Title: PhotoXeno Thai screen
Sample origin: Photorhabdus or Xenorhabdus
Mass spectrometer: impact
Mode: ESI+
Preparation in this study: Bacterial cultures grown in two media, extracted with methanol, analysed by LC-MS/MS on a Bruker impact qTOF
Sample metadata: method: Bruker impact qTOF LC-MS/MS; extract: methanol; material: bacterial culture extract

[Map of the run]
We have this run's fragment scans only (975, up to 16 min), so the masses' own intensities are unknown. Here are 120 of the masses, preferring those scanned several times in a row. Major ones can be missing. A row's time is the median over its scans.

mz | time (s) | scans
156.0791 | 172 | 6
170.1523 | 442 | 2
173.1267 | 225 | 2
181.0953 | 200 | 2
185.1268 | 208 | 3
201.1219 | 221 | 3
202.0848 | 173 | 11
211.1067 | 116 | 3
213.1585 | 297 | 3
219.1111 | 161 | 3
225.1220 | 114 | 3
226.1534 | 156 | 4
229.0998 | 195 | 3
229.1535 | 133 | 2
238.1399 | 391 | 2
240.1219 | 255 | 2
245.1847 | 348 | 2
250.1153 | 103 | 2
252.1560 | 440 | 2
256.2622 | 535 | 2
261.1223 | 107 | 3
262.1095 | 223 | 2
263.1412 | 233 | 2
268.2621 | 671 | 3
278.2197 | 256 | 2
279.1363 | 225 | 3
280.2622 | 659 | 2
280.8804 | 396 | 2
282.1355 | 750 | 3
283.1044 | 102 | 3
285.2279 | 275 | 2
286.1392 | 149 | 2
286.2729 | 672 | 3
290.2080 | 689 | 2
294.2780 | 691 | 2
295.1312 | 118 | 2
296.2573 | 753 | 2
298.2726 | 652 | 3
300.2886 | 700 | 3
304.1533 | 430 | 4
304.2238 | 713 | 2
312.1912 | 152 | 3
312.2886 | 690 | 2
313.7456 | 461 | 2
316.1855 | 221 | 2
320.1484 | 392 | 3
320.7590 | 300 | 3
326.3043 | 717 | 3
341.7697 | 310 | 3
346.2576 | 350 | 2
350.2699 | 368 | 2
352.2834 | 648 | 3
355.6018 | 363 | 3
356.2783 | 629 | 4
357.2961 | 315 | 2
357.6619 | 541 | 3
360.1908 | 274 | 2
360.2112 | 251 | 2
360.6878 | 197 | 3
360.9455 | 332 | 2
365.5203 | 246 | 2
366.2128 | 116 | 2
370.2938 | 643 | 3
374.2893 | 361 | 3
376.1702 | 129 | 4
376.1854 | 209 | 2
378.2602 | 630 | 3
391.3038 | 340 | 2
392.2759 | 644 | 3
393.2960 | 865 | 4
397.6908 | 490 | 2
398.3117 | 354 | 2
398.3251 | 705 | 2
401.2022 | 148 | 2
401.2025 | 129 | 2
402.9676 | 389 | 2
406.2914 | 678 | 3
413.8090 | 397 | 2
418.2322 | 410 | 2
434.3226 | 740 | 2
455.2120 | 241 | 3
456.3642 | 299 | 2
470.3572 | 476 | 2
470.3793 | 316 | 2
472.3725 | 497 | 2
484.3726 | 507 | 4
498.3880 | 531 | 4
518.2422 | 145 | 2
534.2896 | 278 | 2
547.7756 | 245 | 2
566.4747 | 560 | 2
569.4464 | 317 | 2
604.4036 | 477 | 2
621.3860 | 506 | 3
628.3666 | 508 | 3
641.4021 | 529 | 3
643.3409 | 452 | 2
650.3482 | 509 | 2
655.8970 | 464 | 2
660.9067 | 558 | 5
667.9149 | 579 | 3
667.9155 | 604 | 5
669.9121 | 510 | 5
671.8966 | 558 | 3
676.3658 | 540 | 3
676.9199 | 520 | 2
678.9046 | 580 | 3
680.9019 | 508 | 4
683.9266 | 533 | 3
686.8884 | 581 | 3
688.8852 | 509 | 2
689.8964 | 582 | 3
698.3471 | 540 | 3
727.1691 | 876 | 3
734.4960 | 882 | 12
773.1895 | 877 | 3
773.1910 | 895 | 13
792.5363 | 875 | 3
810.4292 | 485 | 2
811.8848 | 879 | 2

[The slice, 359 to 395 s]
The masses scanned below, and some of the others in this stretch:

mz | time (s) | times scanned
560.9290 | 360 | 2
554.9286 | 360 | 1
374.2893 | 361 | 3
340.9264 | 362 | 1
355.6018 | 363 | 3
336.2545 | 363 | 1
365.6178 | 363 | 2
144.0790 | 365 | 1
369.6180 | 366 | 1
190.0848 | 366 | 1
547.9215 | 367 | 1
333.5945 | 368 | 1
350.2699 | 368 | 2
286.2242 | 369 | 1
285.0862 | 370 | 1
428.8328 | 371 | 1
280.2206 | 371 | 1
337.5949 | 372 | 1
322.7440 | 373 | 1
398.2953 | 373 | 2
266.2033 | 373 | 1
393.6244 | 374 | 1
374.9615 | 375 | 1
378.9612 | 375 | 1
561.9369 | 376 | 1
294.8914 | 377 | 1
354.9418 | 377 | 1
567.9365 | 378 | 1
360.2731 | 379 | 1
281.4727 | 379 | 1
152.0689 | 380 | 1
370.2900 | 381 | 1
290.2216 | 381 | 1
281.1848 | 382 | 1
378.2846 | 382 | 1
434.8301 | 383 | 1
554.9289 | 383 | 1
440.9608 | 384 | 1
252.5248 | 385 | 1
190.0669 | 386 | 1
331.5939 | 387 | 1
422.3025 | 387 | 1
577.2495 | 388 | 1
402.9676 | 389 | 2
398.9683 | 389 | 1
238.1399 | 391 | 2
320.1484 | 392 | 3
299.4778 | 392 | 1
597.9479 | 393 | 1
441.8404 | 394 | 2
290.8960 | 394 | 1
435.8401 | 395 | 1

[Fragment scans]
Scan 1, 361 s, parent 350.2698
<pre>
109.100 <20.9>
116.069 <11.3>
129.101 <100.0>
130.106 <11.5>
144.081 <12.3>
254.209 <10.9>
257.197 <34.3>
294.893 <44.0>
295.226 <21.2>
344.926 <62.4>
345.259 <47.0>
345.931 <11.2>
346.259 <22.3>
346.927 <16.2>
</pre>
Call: Tentative composition C21H36NO3+. This scan alone may not settle the call. Much of the strong signal is not assigned to this ion.

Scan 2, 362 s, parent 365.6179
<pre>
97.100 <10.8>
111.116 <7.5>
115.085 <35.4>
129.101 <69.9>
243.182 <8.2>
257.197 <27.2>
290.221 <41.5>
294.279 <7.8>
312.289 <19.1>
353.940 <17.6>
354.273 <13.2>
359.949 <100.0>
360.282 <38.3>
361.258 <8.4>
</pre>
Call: Small ions: 115.085 C5H11N2O+, 111.116 C8H15+, 97.100 C7H13+.

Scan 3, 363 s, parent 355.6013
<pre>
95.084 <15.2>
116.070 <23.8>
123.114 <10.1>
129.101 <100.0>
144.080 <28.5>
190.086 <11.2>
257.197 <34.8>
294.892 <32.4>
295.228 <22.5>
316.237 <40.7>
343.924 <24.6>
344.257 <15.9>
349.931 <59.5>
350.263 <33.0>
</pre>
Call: Small ions: 116.070 C5H10NO2+.

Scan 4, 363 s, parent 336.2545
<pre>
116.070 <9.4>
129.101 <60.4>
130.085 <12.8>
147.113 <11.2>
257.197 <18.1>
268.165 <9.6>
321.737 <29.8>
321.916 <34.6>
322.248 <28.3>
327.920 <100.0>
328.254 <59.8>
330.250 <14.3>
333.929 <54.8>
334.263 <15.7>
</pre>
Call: Tentative composition C20H34NO3+. This scan alone may not settle the call. Much of the strong signal is not assigned to this ion.

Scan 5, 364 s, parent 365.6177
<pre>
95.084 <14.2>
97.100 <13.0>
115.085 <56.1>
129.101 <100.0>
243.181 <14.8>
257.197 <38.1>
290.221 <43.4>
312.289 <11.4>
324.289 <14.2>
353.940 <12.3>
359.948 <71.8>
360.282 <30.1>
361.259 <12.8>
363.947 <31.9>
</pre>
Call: Small ions: 115.085 C5H11N2O+, 97.100 C7H13+.

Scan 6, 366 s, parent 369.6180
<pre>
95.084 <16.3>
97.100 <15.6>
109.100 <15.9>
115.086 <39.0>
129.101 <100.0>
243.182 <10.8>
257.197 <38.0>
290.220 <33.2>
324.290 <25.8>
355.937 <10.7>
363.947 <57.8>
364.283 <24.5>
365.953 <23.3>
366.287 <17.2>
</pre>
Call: Small ions: 115.086 C5H11N2O+, 97.100 C7H13+.

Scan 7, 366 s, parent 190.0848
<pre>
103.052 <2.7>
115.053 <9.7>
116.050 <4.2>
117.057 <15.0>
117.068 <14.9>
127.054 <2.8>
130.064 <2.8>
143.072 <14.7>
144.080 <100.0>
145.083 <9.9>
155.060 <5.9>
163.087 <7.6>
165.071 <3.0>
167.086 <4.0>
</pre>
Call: Likely formula C11H11NO2 ([M+H]+, ion C11H12NO2+). (p = 0.93).
Fragment ions: m/z 144.080 C10H10N+ loss of CH2O2 | m/z 117.068 C9H9+ loss of C2H3NO2 | m/z 116.050 C8H6N+ loss of C3H6O2 | m/z 115.053 C9H7+ loss of C2H5NO2
Possible structures for C11H11NO2 [M+H]+ (probability): (3-indolyl) propionic acid, CC(C(=O)O)c1c[nH]c2ccccc12 (40%) | 2-(1H-indol-3-yl)ethyl formate, O=COCCc1c[nH]c2ccccc12 (3%) | 2-(1H-indol-6-yl)propanoic acid, CC(C(=O)O)c1ccc2cc[nH]c2c1 (3%) | other (54%)

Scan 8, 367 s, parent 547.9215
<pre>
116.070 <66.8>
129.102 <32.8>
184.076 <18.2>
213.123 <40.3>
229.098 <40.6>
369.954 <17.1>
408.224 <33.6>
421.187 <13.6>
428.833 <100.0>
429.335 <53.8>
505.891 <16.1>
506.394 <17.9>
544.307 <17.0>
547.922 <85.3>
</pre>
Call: Small ions: 116.070 C5H10NO2+.

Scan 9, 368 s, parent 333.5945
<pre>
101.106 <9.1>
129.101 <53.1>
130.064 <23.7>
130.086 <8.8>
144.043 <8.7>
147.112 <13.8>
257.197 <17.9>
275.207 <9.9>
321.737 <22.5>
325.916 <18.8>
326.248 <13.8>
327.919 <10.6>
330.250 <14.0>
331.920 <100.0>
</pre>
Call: Small ions: 101.106 C5H13N2+.

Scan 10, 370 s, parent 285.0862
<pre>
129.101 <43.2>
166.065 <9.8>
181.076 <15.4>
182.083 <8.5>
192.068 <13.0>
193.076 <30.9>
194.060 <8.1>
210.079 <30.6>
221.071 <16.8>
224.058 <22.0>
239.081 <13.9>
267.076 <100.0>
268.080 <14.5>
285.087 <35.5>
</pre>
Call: Likely formula C15H12N2O4 ([M+H]+, ion C15H13N2O4+). (p = 0.96).
Fragment ions: m/z 285.087 precursor | m/z 267.076 C15H11N2O3+ loss of H2O | m/z 239.081 C14H11N2O2+ loss of CH2O2 | m/z 221.071 C14H9N2O+ loss of CH2O2 + H2O | m/z 194.060 C13H8NO+ loss of C2H5NO3 | m/z 193.076 C13H9N2+ loss of C2H4O4 | m/z 181.076 C12H9N2+ | m/z 166.065 C12H8N+
Possible structures for C15H12N2O4 [M+H]+ (probability): Griseoluteic acid, COc1ccc(CO)c2nc3cccc(C(=O)O)c3nc12 (40%) | other (60%)

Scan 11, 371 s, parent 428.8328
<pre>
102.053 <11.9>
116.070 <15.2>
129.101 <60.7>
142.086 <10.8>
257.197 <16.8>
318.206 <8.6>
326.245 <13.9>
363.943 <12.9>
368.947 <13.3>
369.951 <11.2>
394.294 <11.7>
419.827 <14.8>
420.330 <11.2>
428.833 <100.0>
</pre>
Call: Small ions: 116.070 C5H10NO2+, 102.053 C4H8NO2+.

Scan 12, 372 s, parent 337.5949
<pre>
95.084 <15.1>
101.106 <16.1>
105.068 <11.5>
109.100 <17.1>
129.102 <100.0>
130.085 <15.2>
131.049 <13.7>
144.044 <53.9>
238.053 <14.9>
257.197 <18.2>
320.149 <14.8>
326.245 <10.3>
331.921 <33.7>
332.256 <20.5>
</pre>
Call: Small ions: 101.106 C5H13N2+.

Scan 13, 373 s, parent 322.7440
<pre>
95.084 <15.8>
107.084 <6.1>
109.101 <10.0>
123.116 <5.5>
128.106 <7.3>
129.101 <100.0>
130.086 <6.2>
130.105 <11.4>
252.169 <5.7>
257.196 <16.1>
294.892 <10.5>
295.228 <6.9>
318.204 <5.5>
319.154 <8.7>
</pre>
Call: No annotation.

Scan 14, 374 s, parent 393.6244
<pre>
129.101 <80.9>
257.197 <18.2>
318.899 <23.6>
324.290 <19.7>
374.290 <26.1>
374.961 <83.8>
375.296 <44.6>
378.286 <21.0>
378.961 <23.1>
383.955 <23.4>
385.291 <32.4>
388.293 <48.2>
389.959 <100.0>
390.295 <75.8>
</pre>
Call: No confident match or formula.

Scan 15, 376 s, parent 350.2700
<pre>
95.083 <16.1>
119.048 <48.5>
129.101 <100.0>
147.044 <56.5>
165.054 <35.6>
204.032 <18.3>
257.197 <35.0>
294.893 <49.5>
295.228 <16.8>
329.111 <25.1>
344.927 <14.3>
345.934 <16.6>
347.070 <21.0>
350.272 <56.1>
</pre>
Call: Not annotated.

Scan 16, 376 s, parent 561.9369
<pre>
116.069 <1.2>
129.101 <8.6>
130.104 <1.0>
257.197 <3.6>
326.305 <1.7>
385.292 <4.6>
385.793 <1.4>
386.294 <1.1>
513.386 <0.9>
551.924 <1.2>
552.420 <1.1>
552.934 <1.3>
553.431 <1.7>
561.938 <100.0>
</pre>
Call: Small ions: 116.069 C5H10NO2+.

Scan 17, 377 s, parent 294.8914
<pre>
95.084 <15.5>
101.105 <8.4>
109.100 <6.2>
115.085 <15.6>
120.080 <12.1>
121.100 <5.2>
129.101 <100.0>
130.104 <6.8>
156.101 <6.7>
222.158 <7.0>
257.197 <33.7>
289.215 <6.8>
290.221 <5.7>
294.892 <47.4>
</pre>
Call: No confident match or formula.

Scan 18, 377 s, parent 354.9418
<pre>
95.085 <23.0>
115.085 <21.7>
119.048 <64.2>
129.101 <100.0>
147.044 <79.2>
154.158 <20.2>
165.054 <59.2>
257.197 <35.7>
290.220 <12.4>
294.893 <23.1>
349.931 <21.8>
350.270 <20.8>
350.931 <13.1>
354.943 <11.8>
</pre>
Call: Small ions: 154.158 C10H20N+, 115.085 C5H11N2O+.

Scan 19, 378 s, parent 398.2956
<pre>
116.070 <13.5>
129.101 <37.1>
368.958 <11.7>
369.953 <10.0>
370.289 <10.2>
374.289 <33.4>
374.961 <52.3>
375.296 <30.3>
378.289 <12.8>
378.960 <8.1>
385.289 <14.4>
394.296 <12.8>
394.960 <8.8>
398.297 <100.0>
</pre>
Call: Precursor loses HF to 378.289. Small ions: 116.070 C5H10NO2+.

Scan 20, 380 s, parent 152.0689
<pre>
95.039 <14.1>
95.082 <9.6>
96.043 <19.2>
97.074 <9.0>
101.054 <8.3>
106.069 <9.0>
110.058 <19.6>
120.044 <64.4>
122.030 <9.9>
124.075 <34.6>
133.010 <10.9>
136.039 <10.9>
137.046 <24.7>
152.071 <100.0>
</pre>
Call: Tentative composition C8H10NO2+. (p = 0.89).
Fragment ions: m/z 152.071 precursor | m/z 136.039 C7H6NO2+ loss of CH4 | m/z 124.075 C7H10NO+ loss of CO | m/z 120.044 C7H6NO+ loss of CH4O | m/z 110.058 C6H8NO+ loss of C2H2O | m/z 96.043 C5H6NO+ loss of C3H4O

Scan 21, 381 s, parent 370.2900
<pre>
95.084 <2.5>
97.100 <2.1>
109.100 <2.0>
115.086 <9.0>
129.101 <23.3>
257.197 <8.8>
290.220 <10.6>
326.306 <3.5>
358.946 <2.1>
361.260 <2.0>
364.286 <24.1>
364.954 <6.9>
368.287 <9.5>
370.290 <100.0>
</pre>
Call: Small ions: 115.086 C5H11N2O+, 97.100 C7H13+.

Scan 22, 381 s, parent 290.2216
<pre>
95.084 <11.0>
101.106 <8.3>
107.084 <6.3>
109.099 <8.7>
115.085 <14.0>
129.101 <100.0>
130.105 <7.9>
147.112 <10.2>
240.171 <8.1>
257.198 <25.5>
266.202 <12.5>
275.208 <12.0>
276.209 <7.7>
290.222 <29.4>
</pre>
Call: Candidate ion formulas, none certain: C17H28N3O+ 0.39. Small ions: 115.085 C5H11N2O+, 101.106 C5H13N2+.

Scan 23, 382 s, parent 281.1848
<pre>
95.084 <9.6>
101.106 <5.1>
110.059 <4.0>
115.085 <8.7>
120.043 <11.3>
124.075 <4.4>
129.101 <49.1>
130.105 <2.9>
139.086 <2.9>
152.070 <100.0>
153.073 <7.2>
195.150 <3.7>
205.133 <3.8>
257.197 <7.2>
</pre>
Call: Candidate ion formulas, none certain: C15H25N2O3+ 0.39. Small ions: 115.085 C5H11N2O+, 101.106 C5H13N2+.

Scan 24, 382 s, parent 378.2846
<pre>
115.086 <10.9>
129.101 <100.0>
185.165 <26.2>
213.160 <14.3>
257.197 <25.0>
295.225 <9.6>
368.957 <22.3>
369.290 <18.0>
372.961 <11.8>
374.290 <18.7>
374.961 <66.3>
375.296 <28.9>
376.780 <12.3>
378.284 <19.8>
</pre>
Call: Small ions: 115.086 C5H11N2O+.

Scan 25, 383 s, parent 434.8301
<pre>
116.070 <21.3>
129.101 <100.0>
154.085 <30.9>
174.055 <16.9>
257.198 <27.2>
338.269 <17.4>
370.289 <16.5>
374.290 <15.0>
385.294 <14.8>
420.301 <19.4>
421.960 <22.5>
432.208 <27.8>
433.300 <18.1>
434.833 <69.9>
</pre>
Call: Small ions: 116.070 C5H10NO2+.

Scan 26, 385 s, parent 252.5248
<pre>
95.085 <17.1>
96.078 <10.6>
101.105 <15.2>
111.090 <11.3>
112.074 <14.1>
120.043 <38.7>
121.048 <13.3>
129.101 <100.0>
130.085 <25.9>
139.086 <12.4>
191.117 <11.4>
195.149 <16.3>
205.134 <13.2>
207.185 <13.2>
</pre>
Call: Unknown.

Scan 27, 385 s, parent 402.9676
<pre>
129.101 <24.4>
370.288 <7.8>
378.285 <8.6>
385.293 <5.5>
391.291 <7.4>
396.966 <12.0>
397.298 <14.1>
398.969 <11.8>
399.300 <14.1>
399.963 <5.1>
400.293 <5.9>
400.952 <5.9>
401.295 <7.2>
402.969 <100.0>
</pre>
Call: Not annotated.

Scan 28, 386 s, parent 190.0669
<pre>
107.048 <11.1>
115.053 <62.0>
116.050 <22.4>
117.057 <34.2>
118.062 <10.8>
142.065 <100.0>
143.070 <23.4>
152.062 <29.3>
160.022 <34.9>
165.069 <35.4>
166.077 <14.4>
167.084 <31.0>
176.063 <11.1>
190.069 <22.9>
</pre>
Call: Tentative composition C11H12NS+. (p = 0.54).
Fragment ions: m/z 190.069 precursor | m/z 160.022 C9H6NS+ loss of C2H6 | m/z 142.065 C10H8N+ loss of CH4S | m/z 116.050 C8H6N+ loss of C3H6S | m/z 115.053 C9H7+ loss of C2H5NS

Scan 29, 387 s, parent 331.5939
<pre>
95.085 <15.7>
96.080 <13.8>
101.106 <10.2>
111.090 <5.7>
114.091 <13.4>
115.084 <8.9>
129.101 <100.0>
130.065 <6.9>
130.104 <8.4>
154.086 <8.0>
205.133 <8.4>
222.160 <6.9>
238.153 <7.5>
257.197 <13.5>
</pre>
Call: Small ions: 115.084 C5H11N2O+, 101.106 C5H13N2+.

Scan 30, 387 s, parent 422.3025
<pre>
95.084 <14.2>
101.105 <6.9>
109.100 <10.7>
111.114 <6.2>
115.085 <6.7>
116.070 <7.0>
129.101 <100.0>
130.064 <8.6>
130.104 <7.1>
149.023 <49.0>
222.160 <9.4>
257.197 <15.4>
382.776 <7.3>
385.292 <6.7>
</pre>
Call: Small ions: 116.070 C5H10NO2+, 115.085 C5H11N2O+, 101.105 C5H13N2+.

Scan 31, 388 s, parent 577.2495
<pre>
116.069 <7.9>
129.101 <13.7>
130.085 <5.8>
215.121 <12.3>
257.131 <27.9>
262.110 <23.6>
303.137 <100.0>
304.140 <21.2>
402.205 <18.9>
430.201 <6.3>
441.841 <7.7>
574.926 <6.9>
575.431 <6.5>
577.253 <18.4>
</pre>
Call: Level 4: C33H34F2N2O5 | [M+H]+.
Fragment ions: m/z 577.253 precursor | m/z 130.085 C6H12NO2+ | m/z 116.069 C5H10NO2+

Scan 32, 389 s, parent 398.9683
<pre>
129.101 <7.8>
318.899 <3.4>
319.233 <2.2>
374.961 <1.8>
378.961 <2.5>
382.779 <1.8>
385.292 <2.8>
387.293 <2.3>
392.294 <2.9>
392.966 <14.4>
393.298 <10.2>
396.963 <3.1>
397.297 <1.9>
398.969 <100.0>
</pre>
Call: Precursor loses HF to 378.961.

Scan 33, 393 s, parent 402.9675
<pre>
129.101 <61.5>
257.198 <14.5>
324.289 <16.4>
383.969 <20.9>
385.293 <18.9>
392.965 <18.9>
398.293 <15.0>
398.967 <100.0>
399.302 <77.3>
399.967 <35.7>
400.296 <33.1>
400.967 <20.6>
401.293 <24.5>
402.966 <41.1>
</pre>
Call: No annotation.

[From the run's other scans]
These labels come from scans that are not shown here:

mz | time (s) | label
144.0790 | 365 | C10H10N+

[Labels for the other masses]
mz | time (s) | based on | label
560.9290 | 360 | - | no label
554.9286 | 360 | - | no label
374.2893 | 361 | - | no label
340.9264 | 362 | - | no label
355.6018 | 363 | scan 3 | no label
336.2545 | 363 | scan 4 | tentatively C20H34NO3+ (the spectrum may be mixed)
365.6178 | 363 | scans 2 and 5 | no label
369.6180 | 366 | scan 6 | no label
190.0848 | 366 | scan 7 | probably C11H11NO2 [M+H]+
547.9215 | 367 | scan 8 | no label
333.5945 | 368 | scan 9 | no label
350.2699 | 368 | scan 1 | tentatively C21H36NO3+ (the spectrum may be mixed)
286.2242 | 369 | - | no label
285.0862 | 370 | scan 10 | probably C15H12N2O4 [M+H]+
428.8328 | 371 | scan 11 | no label
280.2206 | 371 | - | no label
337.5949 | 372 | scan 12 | no label
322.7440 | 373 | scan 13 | no label
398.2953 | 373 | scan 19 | no label
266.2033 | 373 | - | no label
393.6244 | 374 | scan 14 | no label
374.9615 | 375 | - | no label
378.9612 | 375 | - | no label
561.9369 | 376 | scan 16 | no label
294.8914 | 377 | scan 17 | no label
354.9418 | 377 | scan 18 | no label
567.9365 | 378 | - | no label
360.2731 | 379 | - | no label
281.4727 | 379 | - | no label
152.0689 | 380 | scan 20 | tentatively C8H10NO2+
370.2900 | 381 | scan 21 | no label
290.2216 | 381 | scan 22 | no label
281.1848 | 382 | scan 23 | no label
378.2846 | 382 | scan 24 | no label
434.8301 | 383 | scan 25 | no label
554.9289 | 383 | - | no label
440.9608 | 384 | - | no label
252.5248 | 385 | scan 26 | no label
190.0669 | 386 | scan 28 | tentatively C11H12NS+
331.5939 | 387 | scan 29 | no label
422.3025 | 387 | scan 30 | no label
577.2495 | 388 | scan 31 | probably C33H34F2N2O5 [M+H]+
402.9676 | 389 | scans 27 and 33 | no label
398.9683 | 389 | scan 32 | no label
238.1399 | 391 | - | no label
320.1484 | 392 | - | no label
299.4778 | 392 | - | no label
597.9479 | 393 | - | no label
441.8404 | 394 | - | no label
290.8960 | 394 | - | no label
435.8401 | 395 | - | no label